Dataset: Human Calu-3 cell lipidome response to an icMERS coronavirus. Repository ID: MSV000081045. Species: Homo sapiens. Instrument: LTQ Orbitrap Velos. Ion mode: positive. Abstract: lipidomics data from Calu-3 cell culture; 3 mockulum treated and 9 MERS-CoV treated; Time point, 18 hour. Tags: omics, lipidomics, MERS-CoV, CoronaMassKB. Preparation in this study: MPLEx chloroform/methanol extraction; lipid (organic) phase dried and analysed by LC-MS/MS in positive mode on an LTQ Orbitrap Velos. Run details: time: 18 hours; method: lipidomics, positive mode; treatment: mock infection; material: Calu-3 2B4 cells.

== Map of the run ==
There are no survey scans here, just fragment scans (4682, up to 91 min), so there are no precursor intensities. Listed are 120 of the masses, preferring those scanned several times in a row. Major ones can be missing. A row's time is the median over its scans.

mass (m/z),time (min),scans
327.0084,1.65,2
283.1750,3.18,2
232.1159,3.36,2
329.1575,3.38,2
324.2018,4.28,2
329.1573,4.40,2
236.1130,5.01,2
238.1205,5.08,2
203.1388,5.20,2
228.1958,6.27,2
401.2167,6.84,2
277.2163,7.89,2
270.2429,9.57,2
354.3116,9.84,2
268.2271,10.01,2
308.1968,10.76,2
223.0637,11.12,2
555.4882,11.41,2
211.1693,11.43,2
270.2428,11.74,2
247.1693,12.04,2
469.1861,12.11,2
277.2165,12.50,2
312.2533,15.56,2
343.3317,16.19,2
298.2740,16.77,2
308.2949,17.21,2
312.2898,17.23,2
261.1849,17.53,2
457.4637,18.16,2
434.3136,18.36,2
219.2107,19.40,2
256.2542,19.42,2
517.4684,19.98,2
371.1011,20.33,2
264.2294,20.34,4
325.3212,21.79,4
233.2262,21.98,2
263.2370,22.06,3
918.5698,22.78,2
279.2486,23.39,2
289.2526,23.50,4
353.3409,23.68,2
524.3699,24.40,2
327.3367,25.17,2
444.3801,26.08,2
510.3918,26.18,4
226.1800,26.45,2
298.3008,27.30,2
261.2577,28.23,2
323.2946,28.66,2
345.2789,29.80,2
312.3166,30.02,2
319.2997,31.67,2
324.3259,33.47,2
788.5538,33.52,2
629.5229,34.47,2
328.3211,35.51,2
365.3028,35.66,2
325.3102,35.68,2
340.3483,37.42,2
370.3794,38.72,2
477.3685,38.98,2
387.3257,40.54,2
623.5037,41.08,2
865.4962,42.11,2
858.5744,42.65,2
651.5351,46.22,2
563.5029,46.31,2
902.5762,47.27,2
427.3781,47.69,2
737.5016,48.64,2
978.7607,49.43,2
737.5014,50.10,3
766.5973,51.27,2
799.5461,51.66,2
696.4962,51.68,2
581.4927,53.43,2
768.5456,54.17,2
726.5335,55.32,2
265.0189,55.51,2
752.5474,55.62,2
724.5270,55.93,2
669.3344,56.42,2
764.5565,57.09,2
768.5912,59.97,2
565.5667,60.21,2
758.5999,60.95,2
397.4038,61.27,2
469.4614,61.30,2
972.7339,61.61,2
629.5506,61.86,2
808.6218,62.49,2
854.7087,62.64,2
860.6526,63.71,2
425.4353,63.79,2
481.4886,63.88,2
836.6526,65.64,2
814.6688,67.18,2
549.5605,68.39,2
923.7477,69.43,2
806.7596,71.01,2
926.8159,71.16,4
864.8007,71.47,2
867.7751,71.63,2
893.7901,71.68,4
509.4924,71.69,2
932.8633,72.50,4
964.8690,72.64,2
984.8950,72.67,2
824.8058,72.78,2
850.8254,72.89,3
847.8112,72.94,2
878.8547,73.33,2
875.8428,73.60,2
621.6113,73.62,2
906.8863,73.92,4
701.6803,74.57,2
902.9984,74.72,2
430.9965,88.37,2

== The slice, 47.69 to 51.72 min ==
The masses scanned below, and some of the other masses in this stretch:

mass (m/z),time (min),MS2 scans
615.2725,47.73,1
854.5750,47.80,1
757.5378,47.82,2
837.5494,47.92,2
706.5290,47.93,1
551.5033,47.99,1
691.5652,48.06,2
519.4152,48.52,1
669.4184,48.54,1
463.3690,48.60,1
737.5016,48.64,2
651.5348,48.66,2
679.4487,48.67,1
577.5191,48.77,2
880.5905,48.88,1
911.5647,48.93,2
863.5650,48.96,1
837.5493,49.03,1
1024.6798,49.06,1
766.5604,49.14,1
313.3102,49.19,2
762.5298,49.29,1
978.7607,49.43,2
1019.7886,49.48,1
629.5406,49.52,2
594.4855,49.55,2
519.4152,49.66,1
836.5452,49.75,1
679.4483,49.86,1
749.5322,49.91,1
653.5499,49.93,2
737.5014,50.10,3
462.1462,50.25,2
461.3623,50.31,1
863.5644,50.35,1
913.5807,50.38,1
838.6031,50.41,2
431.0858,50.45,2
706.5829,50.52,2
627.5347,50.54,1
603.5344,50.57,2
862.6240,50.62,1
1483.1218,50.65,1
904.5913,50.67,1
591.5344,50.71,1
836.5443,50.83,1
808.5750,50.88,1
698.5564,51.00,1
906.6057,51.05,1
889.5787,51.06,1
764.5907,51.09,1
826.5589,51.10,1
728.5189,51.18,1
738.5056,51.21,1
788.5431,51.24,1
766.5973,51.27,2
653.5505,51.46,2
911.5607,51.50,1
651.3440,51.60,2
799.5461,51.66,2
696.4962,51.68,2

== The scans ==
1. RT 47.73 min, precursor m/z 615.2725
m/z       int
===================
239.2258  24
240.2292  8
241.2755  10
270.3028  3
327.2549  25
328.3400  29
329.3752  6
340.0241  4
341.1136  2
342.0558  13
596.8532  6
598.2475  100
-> Mass differences fit NH3 to 598.2475. Formula candidates: C23H43N4O15+, score 0.68. The first would be C23H39N3O15 as [M+NH4]+. Under C23H43N4O15+: peaks explained: 598.2475 C23H40N3O15+, 327.2549 C20H31N4+.

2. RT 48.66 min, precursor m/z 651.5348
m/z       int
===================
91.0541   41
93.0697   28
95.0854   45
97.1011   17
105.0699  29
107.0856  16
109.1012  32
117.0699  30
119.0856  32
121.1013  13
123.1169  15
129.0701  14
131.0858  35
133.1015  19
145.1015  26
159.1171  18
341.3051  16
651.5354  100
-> C43H71O4+; most likely C43H72O5 as [M+H-H2O]+. No structure assigned. Estimated probability 0.95.
Peak formulas, by exact mass: 651.5354: C43H71O4+ (precursor); 341.3051: C21H41O3+; 159.1171: C12H15+; 145.1015: C11H13+; 133.1015: C10H13+; 131.0858: C10H11+; 129.0701: C10H9+; 123.1169: C9H15+; 121.1013: C9H13+; 119.0856: C9H11+; 117.0699: C9H9+; 109.1012: C8H13+; 107.0856: C8H11+; 105.0699: C8H9+; 97.1011: C7H13+; 95.0854: C7H11+; 93.0697: C7H9+; 91.0541: C7H7+

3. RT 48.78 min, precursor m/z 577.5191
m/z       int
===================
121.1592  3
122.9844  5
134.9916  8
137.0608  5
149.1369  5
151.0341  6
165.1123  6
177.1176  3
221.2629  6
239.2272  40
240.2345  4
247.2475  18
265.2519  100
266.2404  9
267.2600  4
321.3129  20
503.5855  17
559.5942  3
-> Composition C37H69O4+; not identified further. Estimated probability 0.91.
Peak formulas, by exact mass: 265.2519: C18H33O+; 165.1123: C7H17O4+; 137.0608: C8H9O2+

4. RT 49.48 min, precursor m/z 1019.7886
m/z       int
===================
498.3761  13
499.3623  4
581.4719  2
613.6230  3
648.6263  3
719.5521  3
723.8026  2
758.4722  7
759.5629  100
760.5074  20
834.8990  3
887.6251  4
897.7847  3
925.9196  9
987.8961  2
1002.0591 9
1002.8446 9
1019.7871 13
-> Ion formula probably C59H107N2O11+. This ion alone may not settle the call. Estimated probability 0.71.
Peak formulas, by exact mass: 1019.7871: C59H107N2O11+ (precursor); 759.5629: C42H79O11+; 499.3623: C28H51O7+

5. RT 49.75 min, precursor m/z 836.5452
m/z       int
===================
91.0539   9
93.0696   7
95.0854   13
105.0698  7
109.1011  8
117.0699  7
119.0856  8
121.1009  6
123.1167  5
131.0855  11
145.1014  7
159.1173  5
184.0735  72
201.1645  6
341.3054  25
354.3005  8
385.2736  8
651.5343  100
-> [M+H]+ of PS 40:6, C46H78NO10P (rule-based lipid annotation).
Peak formulas, by exact mass: 385.2736: C25H37O3+; 354.3005: C21H40NO3+; 341.3054: C21H41O3+; 201.1645: C15H21+; 159.1173: C12H15+; 145.1014: C11H13+; 131.0855: C10H11+; 123.1167: C9H15+; 121.1009: C9H13+; 119.0856: C9H11+; 117.0699: C9H9+; 109.1011: C8H13+; 105.0698: C8H9+; 95.0854: C7H11+; 93.0696: C7H9+; 91.0539: C7H7+

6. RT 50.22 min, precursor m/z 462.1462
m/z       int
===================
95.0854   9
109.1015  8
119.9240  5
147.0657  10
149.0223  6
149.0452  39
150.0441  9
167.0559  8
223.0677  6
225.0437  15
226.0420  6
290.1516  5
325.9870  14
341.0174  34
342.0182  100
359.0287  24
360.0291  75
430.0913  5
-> By mass alone: 147.0657 C6H11O4+, 109.1015 C8H13+, 95.0854 C7H11+.

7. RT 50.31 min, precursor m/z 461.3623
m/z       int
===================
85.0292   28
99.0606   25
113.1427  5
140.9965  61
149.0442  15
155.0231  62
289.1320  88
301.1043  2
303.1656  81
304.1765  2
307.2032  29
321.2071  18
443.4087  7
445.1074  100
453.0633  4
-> Composition C29H49O4+; not identified further. This scan alone may not settle the call. Much of the strong signal is not assigned to this ion.

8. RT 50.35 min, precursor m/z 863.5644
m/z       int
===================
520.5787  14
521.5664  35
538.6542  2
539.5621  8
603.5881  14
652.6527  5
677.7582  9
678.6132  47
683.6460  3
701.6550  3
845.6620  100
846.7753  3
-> Ion formula probably C45H84O13P+. This ion alone may not settle the call.

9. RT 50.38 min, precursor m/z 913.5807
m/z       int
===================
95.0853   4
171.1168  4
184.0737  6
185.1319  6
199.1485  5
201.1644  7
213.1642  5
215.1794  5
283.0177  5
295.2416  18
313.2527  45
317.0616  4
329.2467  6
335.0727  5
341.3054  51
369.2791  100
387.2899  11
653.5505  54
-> C49H86O13P+; most likely C49H85O13P as [M+H]+. No structure assigned. Estimated probability 0.98. Class: Glycerophospholipids.
Peak formulas, by exact mass: 387.2899: C25H39O3+; 369.2791: C25H37O2+; 341.3054: C21H41O3+; 329.2467: C22H33O2+; 313.2527: C22H33O+; 295.2416: C22H31+; 215.1794: C16H23+; 213.1642: C16H21+; 201.1644: C15H21+; 199.1485: C15H19+; 185.1319: C14H17+; 171.1168: C13H15+; 95.0853: C7H11+

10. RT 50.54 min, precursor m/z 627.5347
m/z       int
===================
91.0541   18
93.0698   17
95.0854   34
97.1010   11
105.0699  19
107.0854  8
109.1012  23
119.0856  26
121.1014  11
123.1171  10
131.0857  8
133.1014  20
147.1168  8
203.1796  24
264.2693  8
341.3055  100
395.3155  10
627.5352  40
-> Ion formula probably C41H71O4+.
Peak formulas, by exact mass: 627.5352: C41H71O4+ (precursor); 395.3155: C24H43O4+; 341.3055: C21H41O3+; 203.1796: C15H23+; 147.1168: C11H15+; 133.1014: C10H13+; 131.0857: C10H11+; 123.1171: C9H15+; 121.1014: C9H13+; 119.0856: C9H11+; 109.1012: C8H13+; 107.0854: C8H11+; 105.0699: C8H9+; 97.1010: C7H13+; 95.0854: C7H11+; 93.0698: C7H9+; 91.0541: C7H7+

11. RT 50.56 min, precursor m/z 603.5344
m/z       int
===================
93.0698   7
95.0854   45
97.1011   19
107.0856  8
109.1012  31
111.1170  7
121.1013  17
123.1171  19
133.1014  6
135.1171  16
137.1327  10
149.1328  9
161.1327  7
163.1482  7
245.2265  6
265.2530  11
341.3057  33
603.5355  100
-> C39H71O4+; most likely C39H72O5 as [M+H-H2O]+. No structure assigned. Estimated probability 0.90.
Peak formulas, by exact mass: 603.5355: C39H71O4+ (precursor); 341.3057: C21H41O3+; 265.2530: C18H33O+; 245.2265: C18H29+; 163.1482: C12H19+; 161.1327: C12H17+; 149.1328: C11H17+; 137.1327: C10H17+; 135.1171: C10H15+; 133.1014: C10H13+; 123.1171: C9H15+; 121.1013: C9H13+; 111.1170: C8H15+; 109.1012: C8H13+; 107.0856: C8H11+; 97.1011: C7H13+; 95.0854: C7H11+; 93.0698: C7H9+

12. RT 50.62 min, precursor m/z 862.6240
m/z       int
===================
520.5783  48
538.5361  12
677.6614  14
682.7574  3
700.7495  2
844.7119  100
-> Composition C46H88NO13+; not identified further. This scan alone may not settle the call. Much of the strong signal is not assigned to this ion.

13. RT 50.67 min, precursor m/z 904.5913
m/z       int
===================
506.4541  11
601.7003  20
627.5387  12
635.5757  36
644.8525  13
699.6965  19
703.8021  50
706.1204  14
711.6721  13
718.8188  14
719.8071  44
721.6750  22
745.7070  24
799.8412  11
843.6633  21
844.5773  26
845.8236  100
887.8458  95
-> Ion formula probably C47H87NO13P+. Much of the strong signal is not assigned to this ion.

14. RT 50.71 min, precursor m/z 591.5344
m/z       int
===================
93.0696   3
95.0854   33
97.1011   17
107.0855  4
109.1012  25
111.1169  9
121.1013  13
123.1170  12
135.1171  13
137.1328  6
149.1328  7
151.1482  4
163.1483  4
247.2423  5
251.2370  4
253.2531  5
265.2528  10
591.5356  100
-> Composition C38H71O4+; not identified further. Estimated probability 1.00.
Peak formulas, by exact mass: 591.5356: C38H71O4+ (precursor); 265.2528: C18H33O+; 253.2531: C17H33O+; 251.2370: C17H31O+; 247.2423: C18H31+; 163.1483: C12H19+; 151.1482: C11H19+; 149.1328: C11H17+; 137.1328: C10H17+; 135.1171: C10H15+; 123.1170: C9H15+; 121.1013: C9H13+; 111.1169: C8H15+; 109.1012: C8H13+; 107.0855: C8H11+; 97.1011: C7H13+; 95.0854: C7H11+; 93.0696: C7H9+

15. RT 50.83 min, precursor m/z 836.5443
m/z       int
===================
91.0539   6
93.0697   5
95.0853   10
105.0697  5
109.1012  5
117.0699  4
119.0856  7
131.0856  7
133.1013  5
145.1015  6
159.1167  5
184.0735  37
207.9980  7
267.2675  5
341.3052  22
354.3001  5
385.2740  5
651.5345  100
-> phosphatidylserine; PS 40:6; C46H78NO10P; [M+H]+. Sum composition; the individual chains are not resolved.
Peak formulas, by exact mass: 385.2740: C25H37O3+; 354.3001: C21H40NO3+; 341.3052: C21H41O3+; 267.2675: C18H35O+; 159.1167: C12H15+; 145.1015: C11H13+; 133.1013: C10H13+; 131.0856: C10H11+; 119.0856: C9H11+; 117.0699: C9H9+; 109.1012: C8H13+; 105.0697: C8H9+; 95.0853: C7H11+; 93.0697: C7H9+; 91.0539: C7H7+

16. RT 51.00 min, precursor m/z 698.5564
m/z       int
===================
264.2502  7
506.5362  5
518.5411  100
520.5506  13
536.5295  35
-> Composition C40H76NO8+; not identified further. This scan alone may not settle the call. Estimated probability 0.98.

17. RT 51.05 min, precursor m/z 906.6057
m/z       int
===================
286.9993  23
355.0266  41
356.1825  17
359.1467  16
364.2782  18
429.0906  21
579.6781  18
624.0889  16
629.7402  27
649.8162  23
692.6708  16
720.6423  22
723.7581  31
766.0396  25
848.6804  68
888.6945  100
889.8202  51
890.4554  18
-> Ion formula probably C47H89NO13P+. This scan alone may not settle the call. Much of the strong signal is not assigned to this ion.

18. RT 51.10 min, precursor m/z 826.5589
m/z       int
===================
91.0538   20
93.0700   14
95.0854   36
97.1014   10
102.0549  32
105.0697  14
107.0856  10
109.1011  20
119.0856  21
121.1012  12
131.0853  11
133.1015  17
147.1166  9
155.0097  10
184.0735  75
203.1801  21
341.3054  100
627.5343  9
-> [M+H]+ of PS 39:4, C45H80NO10P. Estimated probability 0.93.
Peak formulas, by exact mass: 627.5343: C41H71O4+; 341.3054: C21H41O3+; 203.1801: C15H23+; 184.0735: C5H15NO4P+; 155.0097: C3H8O5P+; 147.1166: C11H15+; 133.1015: C10H13+; 131.0853: C10H11+; 121.1012: C9H13+; 119.0856: C9H11+; 109.1011: C8H13+; 107.0856: C8H11+; 105.0697: C8H9+; 102.0549: C4H8NO2+; 97.1014: C7H13+; 95.0854: C7H11+; 93.0700: C7H9+; 91.0538: C7H7+

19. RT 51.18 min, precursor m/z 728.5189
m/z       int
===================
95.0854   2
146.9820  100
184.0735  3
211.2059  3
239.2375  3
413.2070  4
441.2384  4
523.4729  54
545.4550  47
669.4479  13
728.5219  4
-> C38H76NNaO8P+; most likely C38H76NO8P as [M+Na]+. No structure assigned. Estimated probability 0.90.
Peak formulas, by exact mass: 728.5219: C38H76NNaO8P+ (precursor); 669.4479: C35H67NaO8P+ loss of C3H9N; 523.4729: C33H63O4+; 146.9820: C2H5NaO4P+

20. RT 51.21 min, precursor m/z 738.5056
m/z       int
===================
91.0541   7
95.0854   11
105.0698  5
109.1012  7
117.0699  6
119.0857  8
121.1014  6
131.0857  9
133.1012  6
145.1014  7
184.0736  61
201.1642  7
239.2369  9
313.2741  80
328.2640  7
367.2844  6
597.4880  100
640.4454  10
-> Composition C41H73NO8P+; not identified further. Estimated probability 1.00. Class: Glycerophospholipids.
Peak formulas, by exact mass: 597.4880: C39H65O4+; 367.2844: C22H39O4+; 328.2640: C22H34NO+; 313.2741: C19H37O3+; 239.2369: C16H31O+; 201.1642: C15H21+; 184.0736: C5H15NO4P+; 145.1014: C11H13+; 133.1012: C10H13+; 131.0857: C10H11+; 121.1014: C9H13+; 119.0857: C9H11+; 117.0699: C9H9+; 109.1012: C8H13+; 105.0698: C8H9+; 95.0854: C7H11+; 91.0541: C7H7+

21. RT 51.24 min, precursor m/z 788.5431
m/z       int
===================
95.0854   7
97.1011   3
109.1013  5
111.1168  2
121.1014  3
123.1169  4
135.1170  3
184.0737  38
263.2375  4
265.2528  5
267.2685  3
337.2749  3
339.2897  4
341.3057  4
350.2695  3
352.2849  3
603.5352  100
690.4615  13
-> Level 3: PS 36:2 | C42H78NO10P | [M+H]+. Only the total of carbons and double bonds is known.
Peak formulas, by exact mass: 690.4615: C40H67O7P+•; 603.5352: C39H71O4+; 341.3057: C21H41O3+; 265.2528: C18H33O+; 263.2375: C18H31O+; 109.1013: C8H13+; 95.0854: C7H11+

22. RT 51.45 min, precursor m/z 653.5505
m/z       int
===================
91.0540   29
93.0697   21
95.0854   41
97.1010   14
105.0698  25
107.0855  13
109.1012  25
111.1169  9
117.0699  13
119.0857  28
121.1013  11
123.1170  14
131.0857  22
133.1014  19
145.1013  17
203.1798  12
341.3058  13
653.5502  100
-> Composition C43H73O4+; not identified further. Estimated probability 0.98. Class: Glycerolipids.
Peak formulas, by exact mass: 653.5502: C43H73O4+ (precursor); 341.3058: C21H41O3+; 203.1798: C15H23+; 145.1013: C11H13+; 133.1014: C10H13+; 131.0857: C10H11+; 123.1170: C9H15+; 121.1013: C9H13+; 119.0857: C9H11+; 117.0699: C9H9+; 111.1169: C8H15+; 109.1012: C8H13+; 107.0855: C8H11+; 105.0698: C8H9+; 97.1010: C7H13+; 95.0854: C7H11+; 93.0697: C7H9+; 91.0540: C7H7+

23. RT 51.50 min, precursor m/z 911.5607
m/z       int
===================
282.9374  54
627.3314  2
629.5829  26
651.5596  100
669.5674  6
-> C47H85NaO13P+; most likely C47H85O13P as [M+Na]+. No structure assigned. This scan alone may not settle the call. Estimated probability 0.75.
Peak formulas, by exact mass: 629.5829: C40H78NaO3+

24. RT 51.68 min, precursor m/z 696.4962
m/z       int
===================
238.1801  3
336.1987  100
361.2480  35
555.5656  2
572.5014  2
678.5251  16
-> Composition C39H71NO7P+; not identified further. This scan alone may not settle the call.

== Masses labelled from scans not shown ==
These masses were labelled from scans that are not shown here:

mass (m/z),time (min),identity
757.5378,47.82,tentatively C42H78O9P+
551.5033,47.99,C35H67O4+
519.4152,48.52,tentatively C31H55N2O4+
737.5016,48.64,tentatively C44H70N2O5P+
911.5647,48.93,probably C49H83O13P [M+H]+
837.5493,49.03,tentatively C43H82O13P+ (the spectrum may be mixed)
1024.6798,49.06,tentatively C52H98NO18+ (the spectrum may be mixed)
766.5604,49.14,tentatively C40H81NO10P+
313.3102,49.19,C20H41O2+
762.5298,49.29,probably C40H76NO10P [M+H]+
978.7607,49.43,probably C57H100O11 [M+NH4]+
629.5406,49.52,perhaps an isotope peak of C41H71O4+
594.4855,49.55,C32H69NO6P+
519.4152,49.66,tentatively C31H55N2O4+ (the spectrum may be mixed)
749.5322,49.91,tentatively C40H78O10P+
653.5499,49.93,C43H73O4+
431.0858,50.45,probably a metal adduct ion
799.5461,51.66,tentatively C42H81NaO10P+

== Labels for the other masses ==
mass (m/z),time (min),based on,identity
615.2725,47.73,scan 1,not assigned
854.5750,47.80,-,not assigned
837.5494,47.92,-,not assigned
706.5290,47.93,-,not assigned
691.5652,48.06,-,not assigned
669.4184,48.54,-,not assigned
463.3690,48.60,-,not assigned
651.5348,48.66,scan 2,probably C43H72O5 [M+H-H2O]+
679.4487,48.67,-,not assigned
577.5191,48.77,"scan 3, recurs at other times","C37H69O4+ (perhaps background, or a peak's tail)"
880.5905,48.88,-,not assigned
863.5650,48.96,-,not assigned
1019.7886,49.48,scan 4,tentatively C59H107N2O11+
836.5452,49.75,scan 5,"PS 40:6, C46H78NO10P [M+H]+"
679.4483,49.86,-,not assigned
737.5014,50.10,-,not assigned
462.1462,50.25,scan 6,not assigned
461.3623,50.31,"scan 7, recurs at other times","probably C29H49O4+ (the spectrum may be mixed) (perhaps background, or a peak's tail)"
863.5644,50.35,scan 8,tentatively C45H84O13P+
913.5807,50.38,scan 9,probably C49H85O13P [M+H]+
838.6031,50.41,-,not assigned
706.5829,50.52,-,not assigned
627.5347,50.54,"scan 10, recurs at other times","tentatively C41H71O4+ (perhaps background, or a peak's tail)"
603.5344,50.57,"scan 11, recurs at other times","probably C39H72O5 [M+H-H2O]+ (perhaps background, or a peak's tail)"
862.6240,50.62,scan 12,probably C46H88NO13+ (the spectrum may be mixed)
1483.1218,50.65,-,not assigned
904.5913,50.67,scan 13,tentatively C47H87NO13P+ (the spectrum may be mixed)
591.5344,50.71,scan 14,C38H71O4+
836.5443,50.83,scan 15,"PS 40:6, C46H78NO10P [M+H]+"
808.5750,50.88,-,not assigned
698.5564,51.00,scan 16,probably C40H76NO8+
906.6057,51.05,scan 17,tentatively C47H89NO13P+ (the spectrum may be mixed)
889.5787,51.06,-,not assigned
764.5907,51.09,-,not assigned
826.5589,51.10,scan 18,"PS 39:4, C45H80NO10P [M+H]+"
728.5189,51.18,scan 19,probably C38H76NO8P [M+Na]+
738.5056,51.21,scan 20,C41H73NO8P+
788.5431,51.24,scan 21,"PS 36:2, C42H78NO10P [M+H]+"
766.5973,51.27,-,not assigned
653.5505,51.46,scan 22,C43H73O4+
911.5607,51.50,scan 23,probably C47H85O13P [M+Na]+
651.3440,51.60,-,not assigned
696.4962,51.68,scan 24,probably C39H71NO7P+